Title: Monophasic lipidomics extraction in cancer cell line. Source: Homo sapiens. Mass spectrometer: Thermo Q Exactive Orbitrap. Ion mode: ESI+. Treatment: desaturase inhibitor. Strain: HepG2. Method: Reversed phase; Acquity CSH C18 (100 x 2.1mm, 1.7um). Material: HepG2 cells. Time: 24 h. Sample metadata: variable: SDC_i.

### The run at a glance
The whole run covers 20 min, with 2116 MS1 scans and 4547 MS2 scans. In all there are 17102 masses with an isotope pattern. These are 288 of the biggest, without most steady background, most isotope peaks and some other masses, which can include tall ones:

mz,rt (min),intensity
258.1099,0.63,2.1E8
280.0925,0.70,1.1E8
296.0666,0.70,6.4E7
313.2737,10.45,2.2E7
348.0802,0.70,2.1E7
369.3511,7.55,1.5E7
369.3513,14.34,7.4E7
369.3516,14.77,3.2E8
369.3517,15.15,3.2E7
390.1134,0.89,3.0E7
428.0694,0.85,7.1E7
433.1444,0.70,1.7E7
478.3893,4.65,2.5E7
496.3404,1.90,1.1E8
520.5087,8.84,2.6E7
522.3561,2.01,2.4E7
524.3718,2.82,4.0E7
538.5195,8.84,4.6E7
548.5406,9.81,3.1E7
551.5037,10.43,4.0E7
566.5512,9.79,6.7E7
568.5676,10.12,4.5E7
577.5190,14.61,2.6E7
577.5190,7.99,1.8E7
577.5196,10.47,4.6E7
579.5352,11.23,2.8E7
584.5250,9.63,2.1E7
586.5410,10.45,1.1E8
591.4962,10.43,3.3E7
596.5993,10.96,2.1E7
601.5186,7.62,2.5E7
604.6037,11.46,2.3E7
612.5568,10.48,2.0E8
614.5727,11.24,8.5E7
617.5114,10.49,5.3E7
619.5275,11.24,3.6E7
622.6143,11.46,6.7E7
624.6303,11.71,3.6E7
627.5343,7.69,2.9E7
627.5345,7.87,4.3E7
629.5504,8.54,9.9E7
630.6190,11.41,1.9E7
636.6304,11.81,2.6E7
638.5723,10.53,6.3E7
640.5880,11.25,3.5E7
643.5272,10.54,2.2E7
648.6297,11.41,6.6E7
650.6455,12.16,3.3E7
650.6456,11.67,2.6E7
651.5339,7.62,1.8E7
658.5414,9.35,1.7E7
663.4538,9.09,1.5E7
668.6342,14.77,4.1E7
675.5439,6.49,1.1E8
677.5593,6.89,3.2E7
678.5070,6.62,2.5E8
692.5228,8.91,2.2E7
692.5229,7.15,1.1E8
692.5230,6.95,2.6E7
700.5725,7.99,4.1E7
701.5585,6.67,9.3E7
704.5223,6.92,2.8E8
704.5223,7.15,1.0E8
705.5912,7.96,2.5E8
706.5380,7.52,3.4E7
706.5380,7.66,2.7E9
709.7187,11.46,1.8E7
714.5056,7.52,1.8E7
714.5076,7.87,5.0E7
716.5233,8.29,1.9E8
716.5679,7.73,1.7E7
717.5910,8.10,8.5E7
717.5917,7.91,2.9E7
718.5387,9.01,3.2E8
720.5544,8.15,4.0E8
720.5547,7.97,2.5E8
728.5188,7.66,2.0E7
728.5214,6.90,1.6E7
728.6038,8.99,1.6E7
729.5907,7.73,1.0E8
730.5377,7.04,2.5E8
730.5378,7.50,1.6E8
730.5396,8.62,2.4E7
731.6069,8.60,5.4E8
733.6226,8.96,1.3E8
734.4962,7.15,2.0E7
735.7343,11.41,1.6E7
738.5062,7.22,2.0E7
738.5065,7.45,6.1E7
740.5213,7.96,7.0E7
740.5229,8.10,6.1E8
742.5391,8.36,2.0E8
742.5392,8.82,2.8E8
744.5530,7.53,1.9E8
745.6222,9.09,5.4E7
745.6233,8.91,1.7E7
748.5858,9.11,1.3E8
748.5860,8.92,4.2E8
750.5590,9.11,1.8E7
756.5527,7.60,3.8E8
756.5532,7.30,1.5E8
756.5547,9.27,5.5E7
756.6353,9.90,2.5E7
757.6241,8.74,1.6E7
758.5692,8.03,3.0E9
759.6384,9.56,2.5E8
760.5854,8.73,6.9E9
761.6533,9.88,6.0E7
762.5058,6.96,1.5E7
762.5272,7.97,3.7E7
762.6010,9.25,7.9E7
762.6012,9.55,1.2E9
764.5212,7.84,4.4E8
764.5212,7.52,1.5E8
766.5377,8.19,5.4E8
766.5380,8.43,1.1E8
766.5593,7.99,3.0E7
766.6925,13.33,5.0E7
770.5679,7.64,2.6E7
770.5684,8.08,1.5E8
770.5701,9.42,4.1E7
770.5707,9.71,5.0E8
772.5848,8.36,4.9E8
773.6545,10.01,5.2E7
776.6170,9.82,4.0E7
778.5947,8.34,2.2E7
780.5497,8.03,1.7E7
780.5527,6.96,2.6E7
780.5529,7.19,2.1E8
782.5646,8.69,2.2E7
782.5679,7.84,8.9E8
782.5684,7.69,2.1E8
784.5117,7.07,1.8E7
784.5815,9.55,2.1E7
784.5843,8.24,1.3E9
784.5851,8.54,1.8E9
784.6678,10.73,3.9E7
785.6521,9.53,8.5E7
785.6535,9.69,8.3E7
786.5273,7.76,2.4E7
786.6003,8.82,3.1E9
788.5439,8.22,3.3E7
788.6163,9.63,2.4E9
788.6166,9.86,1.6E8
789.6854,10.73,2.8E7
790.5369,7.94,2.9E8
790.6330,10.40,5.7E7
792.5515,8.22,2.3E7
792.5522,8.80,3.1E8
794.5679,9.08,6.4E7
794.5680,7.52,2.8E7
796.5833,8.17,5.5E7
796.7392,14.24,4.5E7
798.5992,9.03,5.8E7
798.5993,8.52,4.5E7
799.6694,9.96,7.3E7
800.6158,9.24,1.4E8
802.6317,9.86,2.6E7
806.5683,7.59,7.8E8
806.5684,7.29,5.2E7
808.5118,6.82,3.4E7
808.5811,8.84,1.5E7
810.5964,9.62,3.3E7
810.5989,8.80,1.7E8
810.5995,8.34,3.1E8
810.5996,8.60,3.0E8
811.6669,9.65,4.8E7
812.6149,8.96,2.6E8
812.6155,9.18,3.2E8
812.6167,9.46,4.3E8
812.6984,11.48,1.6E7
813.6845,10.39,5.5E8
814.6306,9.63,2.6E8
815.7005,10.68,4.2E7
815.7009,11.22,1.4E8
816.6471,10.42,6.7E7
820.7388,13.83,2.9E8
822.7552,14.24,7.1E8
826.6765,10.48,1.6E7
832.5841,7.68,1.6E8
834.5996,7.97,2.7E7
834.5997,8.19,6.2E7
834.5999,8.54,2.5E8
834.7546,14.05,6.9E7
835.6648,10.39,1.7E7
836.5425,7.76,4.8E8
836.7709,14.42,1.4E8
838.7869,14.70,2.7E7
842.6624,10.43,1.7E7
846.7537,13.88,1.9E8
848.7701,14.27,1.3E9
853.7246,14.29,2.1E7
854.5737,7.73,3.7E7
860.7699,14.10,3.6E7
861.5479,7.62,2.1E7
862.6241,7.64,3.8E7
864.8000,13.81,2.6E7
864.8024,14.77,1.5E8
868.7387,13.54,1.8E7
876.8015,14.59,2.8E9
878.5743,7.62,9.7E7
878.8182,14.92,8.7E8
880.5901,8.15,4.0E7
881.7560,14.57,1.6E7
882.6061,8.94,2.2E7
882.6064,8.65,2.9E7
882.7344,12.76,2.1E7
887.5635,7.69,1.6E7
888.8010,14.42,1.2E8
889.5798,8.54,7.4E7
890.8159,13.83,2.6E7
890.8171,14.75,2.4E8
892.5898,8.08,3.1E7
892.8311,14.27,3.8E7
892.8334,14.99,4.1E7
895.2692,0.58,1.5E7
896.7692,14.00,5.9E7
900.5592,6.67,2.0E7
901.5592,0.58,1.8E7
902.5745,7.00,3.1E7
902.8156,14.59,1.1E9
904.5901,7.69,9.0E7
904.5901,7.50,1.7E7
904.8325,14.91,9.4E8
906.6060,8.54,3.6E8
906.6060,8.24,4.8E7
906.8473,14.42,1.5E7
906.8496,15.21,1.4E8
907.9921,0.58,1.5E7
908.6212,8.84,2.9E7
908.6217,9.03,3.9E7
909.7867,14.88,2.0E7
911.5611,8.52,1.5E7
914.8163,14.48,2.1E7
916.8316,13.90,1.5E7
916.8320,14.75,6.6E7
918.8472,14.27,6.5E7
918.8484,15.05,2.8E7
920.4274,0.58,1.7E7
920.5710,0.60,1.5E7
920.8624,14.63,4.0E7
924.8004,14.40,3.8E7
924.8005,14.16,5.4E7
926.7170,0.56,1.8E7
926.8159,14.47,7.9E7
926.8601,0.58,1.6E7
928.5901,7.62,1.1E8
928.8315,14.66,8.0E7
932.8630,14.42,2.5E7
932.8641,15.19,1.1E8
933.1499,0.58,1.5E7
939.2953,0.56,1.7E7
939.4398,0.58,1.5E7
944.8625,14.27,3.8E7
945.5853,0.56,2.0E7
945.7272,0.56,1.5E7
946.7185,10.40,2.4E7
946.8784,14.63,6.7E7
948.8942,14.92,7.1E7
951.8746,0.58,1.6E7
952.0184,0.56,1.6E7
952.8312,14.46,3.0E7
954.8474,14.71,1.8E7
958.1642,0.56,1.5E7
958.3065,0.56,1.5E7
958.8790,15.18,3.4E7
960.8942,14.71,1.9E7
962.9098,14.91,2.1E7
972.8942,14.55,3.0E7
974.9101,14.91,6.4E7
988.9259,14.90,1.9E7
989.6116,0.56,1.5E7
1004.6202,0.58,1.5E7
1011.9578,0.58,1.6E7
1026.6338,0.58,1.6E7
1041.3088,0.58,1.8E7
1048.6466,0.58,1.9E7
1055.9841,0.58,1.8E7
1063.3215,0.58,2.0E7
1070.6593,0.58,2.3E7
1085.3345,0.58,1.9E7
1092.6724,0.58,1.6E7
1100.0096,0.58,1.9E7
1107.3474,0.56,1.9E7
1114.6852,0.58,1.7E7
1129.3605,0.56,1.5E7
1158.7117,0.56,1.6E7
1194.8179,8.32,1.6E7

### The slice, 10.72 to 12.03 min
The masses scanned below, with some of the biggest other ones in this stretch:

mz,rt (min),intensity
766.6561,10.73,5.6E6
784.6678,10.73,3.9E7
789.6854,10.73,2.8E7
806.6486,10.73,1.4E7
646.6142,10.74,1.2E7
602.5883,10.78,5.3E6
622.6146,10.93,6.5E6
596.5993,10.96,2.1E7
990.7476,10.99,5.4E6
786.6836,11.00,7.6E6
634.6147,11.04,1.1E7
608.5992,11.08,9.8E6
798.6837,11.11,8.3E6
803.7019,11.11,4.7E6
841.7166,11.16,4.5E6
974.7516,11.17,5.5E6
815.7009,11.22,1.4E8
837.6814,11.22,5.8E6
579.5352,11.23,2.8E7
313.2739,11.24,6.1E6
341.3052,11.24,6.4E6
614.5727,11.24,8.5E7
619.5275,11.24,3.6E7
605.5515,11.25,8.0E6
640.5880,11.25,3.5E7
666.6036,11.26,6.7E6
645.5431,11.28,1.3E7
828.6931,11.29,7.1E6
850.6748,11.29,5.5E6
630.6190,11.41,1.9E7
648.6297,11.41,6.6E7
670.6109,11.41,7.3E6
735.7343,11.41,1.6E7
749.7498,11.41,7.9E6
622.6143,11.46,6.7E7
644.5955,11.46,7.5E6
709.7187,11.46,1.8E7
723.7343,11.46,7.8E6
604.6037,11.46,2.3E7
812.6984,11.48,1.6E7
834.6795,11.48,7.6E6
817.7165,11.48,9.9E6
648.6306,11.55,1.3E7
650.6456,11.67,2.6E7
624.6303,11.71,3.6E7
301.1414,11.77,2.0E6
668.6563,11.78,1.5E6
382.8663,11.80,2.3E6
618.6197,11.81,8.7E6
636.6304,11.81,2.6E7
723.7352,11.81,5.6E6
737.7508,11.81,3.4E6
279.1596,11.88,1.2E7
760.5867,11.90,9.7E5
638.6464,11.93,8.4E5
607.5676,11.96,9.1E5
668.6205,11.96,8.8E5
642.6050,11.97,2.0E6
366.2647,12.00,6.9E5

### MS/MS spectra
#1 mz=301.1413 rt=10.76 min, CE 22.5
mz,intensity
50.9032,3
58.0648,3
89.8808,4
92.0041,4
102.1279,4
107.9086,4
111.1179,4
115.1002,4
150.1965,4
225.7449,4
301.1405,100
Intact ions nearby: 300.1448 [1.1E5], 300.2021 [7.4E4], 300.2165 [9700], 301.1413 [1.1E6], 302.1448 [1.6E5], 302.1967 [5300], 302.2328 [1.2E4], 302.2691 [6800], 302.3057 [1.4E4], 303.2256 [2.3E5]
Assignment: The ion is C16H22NaO4+. This ion alone may not settle the call.

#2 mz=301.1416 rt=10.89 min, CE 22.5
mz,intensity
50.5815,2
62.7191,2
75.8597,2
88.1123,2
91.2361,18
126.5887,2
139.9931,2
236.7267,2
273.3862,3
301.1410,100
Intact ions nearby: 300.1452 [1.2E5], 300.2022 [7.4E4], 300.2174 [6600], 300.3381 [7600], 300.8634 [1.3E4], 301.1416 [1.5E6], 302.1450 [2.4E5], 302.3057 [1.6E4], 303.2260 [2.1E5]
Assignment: The ion is C16H22NaO4+. This ion alone may not settle the call.

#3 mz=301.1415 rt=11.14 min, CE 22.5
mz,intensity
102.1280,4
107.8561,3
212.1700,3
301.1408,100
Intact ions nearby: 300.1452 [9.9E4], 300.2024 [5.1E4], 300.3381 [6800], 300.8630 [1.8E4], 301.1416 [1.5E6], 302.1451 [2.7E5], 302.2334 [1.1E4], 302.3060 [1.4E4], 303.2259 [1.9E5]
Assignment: The ion is C16H22NaO4+. This ion alone may not settle the call.

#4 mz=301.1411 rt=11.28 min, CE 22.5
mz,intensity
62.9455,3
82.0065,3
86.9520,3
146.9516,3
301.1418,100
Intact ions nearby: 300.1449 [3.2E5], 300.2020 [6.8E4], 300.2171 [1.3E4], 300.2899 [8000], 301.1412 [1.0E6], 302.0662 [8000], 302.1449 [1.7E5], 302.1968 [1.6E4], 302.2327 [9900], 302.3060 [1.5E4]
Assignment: Best ion formula, uncertain: C16H22NaO4+.

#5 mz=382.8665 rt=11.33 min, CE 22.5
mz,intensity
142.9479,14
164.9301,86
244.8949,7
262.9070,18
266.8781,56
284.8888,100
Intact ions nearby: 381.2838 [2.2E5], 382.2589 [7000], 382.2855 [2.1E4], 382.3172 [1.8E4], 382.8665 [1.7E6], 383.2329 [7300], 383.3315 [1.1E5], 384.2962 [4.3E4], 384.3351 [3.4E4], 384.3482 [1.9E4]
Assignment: Reads as inorganic or metal-containing ion. Confidence 0.80.

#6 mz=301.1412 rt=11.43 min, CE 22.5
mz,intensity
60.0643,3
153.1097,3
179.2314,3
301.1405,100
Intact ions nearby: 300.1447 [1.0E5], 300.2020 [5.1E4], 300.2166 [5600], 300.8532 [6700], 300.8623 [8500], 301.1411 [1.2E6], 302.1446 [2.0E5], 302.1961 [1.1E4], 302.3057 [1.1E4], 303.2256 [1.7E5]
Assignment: Best ion formula, uncertain: C16H22NaO4+.

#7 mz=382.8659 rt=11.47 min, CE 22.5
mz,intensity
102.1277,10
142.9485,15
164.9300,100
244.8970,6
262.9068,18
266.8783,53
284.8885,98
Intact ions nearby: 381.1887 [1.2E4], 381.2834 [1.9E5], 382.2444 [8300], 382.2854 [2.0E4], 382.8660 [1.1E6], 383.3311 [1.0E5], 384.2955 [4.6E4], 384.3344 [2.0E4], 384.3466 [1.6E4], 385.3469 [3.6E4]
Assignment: Reads as inorganic or metal-containing ion. Confidence 0.80.

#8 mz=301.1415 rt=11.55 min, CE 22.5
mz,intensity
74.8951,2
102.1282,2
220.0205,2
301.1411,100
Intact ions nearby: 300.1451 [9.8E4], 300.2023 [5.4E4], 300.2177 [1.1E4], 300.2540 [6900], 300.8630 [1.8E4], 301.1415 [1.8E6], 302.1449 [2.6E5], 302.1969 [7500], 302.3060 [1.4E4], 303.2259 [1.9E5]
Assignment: The ion is C16H22NaO4+. This ion alone may not settle the call.

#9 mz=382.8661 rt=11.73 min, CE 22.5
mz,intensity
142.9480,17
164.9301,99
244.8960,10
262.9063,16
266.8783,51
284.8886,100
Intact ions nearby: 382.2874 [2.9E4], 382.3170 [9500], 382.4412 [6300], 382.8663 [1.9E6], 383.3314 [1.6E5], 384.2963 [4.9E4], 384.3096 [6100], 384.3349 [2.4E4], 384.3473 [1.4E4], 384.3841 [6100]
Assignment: Reads as inorganic or metal-containing ion. Confidence 0.80.

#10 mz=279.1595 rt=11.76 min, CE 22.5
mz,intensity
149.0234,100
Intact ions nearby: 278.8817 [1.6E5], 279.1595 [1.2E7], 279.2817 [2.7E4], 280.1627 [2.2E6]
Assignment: C16H23O4+; most likely C16H22O4 as [M+H]+. No structure assigned. Confidence 0.73.
Chance of each structure for C16H22O4 [M+H]+: Dibutyl phthalate, CCCCOC(=O)c1ccccc1C(=O)OCCCC, p=0.44; Diisobutyl phthalate, CC(C)COC(=O)c1ccccc1C(=O)OCC(C)C, p=0.08; Butyl isobutyl phthalate, CCCCOC(=O)c1ccccc1C(=O)OCC(C)C, p=0.06; Octyl hydrogen phthalate, CCCCCCCCOC(=O)c1ccccc1C(=O)O, p=0.04; other, p=0.38
Peaks: 149.0234 C8H5O3+ loss of C8H18O

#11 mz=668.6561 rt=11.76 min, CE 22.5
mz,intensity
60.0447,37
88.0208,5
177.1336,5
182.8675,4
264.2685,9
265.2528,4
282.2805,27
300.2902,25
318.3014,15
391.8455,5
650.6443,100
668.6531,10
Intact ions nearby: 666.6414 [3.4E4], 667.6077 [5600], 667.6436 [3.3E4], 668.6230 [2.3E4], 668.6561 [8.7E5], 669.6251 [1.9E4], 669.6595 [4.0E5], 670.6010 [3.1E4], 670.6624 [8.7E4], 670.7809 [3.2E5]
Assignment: A weak lead: Cer 42:0;O3, C42H85NO4, [M+H]+. Confidence 0.68.
Peaks: 668.6531 C42H86NO4+ precursor; 650.6443 C42H84NO3+ loss of H2O; 318.3014 C18H40NO3+; 300.2902 C18H38NO2+; 282.2805 C18H36NO+; 265.2528 C18H33O+; 264.2685 C18H34N+; 60.0447 C2H6NO+

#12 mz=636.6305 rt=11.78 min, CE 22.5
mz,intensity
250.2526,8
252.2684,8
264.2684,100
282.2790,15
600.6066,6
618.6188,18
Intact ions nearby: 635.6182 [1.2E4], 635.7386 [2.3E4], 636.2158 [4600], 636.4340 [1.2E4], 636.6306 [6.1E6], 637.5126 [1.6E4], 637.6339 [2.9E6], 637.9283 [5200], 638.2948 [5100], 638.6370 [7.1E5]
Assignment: ceramide; Cer 18:1;O2/23:0; C41H81NO3; [M+H]+. Double-bond positions are not determined.
Peaks: 618.6188 C41H80NO2+ loss of H2O; 600.6066 C41H78NO+ loss of 2 H2O; 282.2790 C18H36NO+; 264.2684 C18H34N+; 252.2684 C17H34N+; 250.2526 C17H32N+

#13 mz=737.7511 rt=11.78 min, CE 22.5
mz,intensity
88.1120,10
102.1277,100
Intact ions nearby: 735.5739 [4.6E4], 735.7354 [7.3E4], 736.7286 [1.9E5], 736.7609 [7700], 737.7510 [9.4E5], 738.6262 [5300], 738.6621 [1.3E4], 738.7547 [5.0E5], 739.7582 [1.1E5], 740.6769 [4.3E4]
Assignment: Tentative formulas, best first: C47H97N2O3+ 0.72. Top candidate: [M+H]+ of C47H96N2O3. If C47H97N2O3+: fragment formulas: 102.1277 C6H16N+, 88.1120 C5H14N+.

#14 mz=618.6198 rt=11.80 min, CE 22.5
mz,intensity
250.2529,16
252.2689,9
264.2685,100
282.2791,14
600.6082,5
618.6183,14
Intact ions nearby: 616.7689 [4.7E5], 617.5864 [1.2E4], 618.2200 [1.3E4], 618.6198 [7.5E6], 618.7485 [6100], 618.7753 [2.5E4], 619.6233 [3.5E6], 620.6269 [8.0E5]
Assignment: Elutes with scan 12, and together they fit one molecule, C41H81NO3, as [M+H]+ there and [M+H-H2O]+ here. The ion is then C41H80NO2+.
Peaks: 618.6183 C41H80NO2+ precursor; 600.6082 C41H78NO+ loss of H2O; 282.2791 C18H36NO+; 264.2685 C18H34N+; 252.2689 C17H34N+; 250.2529 C17H32N+

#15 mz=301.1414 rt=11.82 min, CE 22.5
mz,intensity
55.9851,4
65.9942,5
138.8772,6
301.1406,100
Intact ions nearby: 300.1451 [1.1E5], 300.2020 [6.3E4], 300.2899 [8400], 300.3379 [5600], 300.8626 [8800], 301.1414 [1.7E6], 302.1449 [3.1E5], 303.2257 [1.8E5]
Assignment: Best ion formula, uncertain: C16H22NaO4+.

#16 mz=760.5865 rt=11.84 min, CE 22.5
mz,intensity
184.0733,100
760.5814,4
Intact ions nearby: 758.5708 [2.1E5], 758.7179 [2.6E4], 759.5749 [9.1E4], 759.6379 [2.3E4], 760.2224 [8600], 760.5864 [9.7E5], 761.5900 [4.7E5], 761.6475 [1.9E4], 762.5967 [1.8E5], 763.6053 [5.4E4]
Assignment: [M+H]+ of PC 34:1, C42H82NO8P (rule-based lipid annotation). Only the total of carbons and double bonds is known.
Peaks: 760.5814 C42H83NO8P+ precursor; 184.0733 C5H15NO4P+

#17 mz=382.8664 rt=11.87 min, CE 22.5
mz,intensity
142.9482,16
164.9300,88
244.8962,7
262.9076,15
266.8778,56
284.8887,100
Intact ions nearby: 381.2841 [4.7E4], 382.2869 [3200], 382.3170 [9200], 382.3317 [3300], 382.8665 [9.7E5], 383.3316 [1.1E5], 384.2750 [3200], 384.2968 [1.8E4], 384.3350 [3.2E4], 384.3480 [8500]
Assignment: Reads as inorganic or metal-containing ion. Confidence 0.80.

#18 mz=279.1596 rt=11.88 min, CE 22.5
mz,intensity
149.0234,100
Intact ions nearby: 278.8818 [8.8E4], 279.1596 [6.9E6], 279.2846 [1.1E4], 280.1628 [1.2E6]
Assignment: C16H23O4+; most likely C16H22O4 as [M+H]+. No structure assigned. Confidence 0.72. Class: Benzene and substituted derivatives.
Chance of each structure for C16H22O4 [M+H]+: Dibutyl phthalate, CCCCOC(=O)c1ccccc1C(=O)OCCCC, p=0.44; Diisobutyl phthalate, CC(C)COC(=O)c1ccccc1C(=O)OCC(C)C, p=0.06; Butyl isobutyl phthalate, CCCCOC(=O)c1ccccc1C(=O)OCC(C)C, p=0.06; Octyl hydrogen phthalate, CCCCCCCCOC(=O)c1ccccc1C(=O)O, p=0.04; other, p=0.40
Peaks: 149.0234 C8H5O3+ loss of C8H18O

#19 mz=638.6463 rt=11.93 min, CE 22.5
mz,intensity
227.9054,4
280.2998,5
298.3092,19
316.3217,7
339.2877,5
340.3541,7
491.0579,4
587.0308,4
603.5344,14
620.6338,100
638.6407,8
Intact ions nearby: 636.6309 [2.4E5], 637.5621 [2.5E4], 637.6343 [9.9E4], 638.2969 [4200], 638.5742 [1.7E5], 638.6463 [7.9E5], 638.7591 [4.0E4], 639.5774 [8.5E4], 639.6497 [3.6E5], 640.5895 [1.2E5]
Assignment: Likely the lipid Cer 41:0;O2 (C41H83NO3, [M+H]+). Confidence 0.75.
Peaks: 638.6407 C41H84NO3+ precursor; 620.6338 C41H82NO2+ loss of H2O; 339.2877 C21H39O3+; 316.3217 C19H42NO2+; 298.3092 C19H40NO+; 280.2998 C19H38N+

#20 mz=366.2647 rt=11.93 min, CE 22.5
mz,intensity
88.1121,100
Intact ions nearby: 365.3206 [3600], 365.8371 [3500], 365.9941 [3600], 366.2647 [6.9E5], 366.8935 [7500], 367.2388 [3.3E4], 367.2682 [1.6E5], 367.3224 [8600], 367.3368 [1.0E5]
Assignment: Best ion formula, uncertain: C21H36NO4+. Confidence 0.54.
Chance of each structure for C21H32O4 [M+NH4]+: CC(=O)C1(O)CCC2C3CCC4CC(O)CCC4(C)C3C(=O)CC21C, p=0.11; other, p=0.89
Peaks: 88.1121 C5H14N+

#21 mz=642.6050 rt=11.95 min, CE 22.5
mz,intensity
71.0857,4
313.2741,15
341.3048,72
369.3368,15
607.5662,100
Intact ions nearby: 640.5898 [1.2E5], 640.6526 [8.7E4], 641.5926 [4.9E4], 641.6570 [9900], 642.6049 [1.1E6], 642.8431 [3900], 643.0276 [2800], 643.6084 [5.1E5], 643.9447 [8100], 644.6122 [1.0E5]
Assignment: Level 3: DG 18:0_18:0 | C39H76O5 | [M+NH4]+.
Peaks: 607.5662 C39H75O4+ loss of H2O + NH3; 369.3368 C23H45O3+; 341.3048 C21H41O3+; 313.2741 C19H37O3+; 71.0857 C5H11+

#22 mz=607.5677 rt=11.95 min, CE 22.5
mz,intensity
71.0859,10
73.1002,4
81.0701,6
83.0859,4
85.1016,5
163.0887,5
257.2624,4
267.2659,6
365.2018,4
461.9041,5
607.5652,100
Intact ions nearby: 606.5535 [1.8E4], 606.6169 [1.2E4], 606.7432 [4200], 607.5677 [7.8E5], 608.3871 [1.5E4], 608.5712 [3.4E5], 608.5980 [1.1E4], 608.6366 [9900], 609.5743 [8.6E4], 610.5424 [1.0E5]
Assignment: Elutes with scan 21, which has this ion among its fragments, so it may be a piece broken off in the ion source. Going by this scan only: Best ion formula, uncertain: C39H75O4+.
Peaks: 607.5652 C39H75O4+ precursor; 85.1016 C6H13+; 83.0859 C6H11+; 81.0701 C6H9+; 73.1002 C5H13+; 71.0859 C5H11+

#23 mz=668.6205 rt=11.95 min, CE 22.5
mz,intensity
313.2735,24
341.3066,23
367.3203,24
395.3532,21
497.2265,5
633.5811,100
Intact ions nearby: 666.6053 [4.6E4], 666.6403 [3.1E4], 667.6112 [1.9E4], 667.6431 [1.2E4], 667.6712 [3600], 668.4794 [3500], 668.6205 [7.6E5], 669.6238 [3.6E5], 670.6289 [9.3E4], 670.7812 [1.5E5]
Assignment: DG 38:1, C41H78O5, [M+NH4]+; diacylglycerol by its class-specific fragments. Only the total of carbons and double bonds is known.
Peaks: 633.5811 C41H77O4+ loss of H2O + NH3; 395.3532 C25H47O3+; 367.3203 C23H43O3+; 341.3066 C21H41O3+; 313.2735 C19H37O3+

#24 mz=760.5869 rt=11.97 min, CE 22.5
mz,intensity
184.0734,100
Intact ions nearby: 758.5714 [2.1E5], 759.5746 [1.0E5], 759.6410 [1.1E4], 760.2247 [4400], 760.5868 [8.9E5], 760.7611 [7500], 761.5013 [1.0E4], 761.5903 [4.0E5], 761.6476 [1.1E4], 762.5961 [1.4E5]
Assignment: Level 3: PC 34:1 | C42H82NO8P | [M+H]+.
Peaks: 184.0734 C5H15NO4P+

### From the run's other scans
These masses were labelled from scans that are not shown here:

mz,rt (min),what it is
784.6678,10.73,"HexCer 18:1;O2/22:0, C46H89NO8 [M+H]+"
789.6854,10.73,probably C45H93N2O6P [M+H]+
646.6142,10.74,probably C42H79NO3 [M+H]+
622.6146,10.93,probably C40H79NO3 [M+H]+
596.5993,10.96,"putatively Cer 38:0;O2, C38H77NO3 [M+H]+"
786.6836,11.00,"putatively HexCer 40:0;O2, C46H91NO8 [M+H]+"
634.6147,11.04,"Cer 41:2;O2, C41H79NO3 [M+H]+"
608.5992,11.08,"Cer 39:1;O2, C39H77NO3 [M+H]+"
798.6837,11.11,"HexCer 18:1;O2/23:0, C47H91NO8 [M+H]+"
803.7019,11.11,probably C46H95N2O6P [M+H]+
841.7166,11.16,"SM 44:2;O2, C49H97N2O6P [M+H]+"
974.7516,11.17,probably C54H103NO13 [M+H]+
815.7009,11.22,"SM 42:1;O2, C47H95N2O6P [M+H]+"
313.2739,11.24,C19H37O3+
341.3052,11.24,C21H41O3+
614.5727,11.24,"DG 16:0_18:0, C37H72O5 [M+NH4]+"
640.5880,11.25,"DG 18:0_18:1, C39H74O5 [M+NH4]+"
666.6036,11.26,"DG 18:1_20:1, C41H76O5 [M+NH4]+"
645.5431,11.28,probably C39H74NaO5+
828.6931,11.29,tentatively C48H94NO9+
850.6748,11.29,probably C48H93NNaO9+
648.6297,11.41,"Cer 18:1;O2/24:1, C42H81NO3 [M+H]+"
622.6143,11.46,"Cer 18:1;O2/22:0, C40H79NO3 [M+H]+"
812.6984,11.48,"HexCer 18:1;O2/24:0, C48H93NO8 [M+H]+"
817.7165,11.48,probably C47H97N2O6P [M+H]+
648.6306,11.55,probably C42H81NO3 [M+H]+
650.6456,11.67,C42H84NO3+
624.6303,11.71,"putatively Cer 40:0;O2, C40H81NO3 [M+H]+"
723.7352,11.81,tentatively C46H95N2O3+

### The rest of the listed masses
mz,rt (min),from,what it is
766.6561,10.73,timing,probably [M+H-H2O]+ of the molecule that gives 784.6678 (HexCer 18:1;O2/22:0)
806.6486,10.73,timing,probably [M+Na]+ of the molecule that gives 784.6678 (HexCer 18:1;O2/22:0)
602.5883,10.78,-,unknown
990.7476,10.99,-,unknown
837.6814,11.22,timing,probably [M+Na]+ of the molecule that gives 815.7009 (SM 42:1;O2)
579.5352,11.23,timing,probably [M+H-H2O]+ of the molecule that gives 614.5727 (DG 16:0_18:0)
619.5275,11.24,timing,probably [M+Na]+ of the molecule that gives 614.5727 (DG 16:0_18:0)
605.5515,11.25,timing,probably [M+H-H2O]+ of the molecule that gives 640.5880 (DG 18:0_18:1)
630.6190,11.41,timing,probably [M+H-H2O]+ of the molecule that gives 648.6297 (Cer 18:1;O2/24:1)
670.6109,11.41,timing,probably [M+Na]+ of the molecule that gives 648.6297 (Cer 18:1;O2/24:1)
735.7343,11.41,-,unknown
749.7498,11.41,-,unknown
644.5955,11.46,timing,probably [M+Na]+ of the molecule that gives 622.6143 (Cer 18:1;O2/22:0)
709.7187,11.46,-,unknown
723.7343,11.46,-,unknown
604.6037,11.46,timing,probably [M+H-H2O]+ of the molecule that gives 622.6143 (Cer 18:1;O2/22:0)
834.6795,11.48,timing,probably [M+Na]+ of the molecule that gives 812.6984 (HexCer 18:1;O2/24:0)
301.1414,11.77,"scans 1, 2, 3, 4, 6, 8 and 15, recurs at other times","probably C16H22NaO4+ (perhaps background, or a peak's tail)"
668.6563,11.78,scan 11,"tentatively Cer 42:0;O3, C42H85NO4 [M+H]+"
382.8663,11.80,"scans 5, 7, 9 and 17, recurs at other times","probably an inorganic or metal-containing ion (perhaps background, or a peak's tail)"
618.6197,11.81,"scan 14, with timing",probably [M+H-H2O]+ of the molecule that gives 636.6304 (Cer 18:1;O2/23:0)
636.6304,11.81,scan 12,"Cer 18:1;O2/23:0, C41H81NO3 [M+H]+"
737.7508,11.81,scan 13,unknown
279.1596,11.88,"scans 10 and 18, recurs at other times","probably C16H22O4 [M+H]+ (perhaps background, or a peak's tail)"
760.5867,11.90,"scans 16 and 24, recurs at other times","PC 34:1, C42H82NO8P [M+H]+ (perhaps background, or a peak's tail)"
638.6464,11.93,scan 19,"likely Cer 41:0;O2, C41H83NO3 [M+H]+"
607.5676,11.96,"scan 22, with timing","C39H75O4+, probably an in-source fragment of the molecule that gives 642.6050 (DG 18:0_18:0)"
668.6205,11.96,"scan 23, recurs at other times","DG 38:1, C41H78O5 [M+NH4]+ (perhaps background, or a peak's tail)"
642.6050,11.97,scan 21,"DG 18:0_18:0, C39H76O5 [M+NH4]+"
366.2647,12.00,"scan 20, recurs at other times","tentatively C21H36NO4+ (perhaps background, or a peak's tail)"

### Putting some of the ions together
- At 10.73 min, 3 masses probably come from one molecule, HexCer 18:1;O2/22:0 (C46H89NO8): 784.6678 [M+H]+, 806.6486 [M+Na]+ and 766.6561 [M+H-H2O]+.
- At 11.22 min, 2 masses probably come from one molecule, SM 42:1;O2 (C47H95N2O6P): 815.7009 [M+H]+ and 837.6814 [M+Na]+.
- At 11.24 min, 3 masses probably come from one molecule, DG 16:0_18:0 (C37H72O5): 614.5727 [M+NH4]+, 619.5275 [M+Na]+ and 579.5352 [M+H-H2O]+.
- At 11.25 min, 2 masses probably come from one molecule, DG 18:0_18:1 (C39H74O5): 640.5880 [M+NH4]+ and 605.5515 [M+H-H2O]+.
- At 11.41 min, 3 masses probably come from one molecule, Cer 18:1;O2/24:1 (C42H81NO3): 648.6297 [M+H]+, 670.6109 [M+Na]+ and 630.6190 [M+H-H2O]+.
- At 11.46 min, 3 masses probably come from one molecule, Cer 18:1;O2/22:0 (C40H79NO3): 622.6143 [M+H]+, 644.5955 [M+Na]+ and 604.6037 [M+H-H2O]+.
- At 11.48 min, 2 masses probably come from one molecule, HexCer 18:1;O2/24:0 (C48H93NO8): 812.6984 [M+H]+ and 834.6795 [M+Na]+.
- At 11.81 min, 2 masses probably come from one molecule, Cer 18:1;O2/23:0 (C41H81NO3): 636.6304 [M+H]+ and 618.6197 [M+H-H2O]+.
- At 11.97 min, 2 masses probably come from one molecule, DG 18:0_18:0 (C39H76O5): 642.6050 [M+NH4]+ and 607.5676 fragment.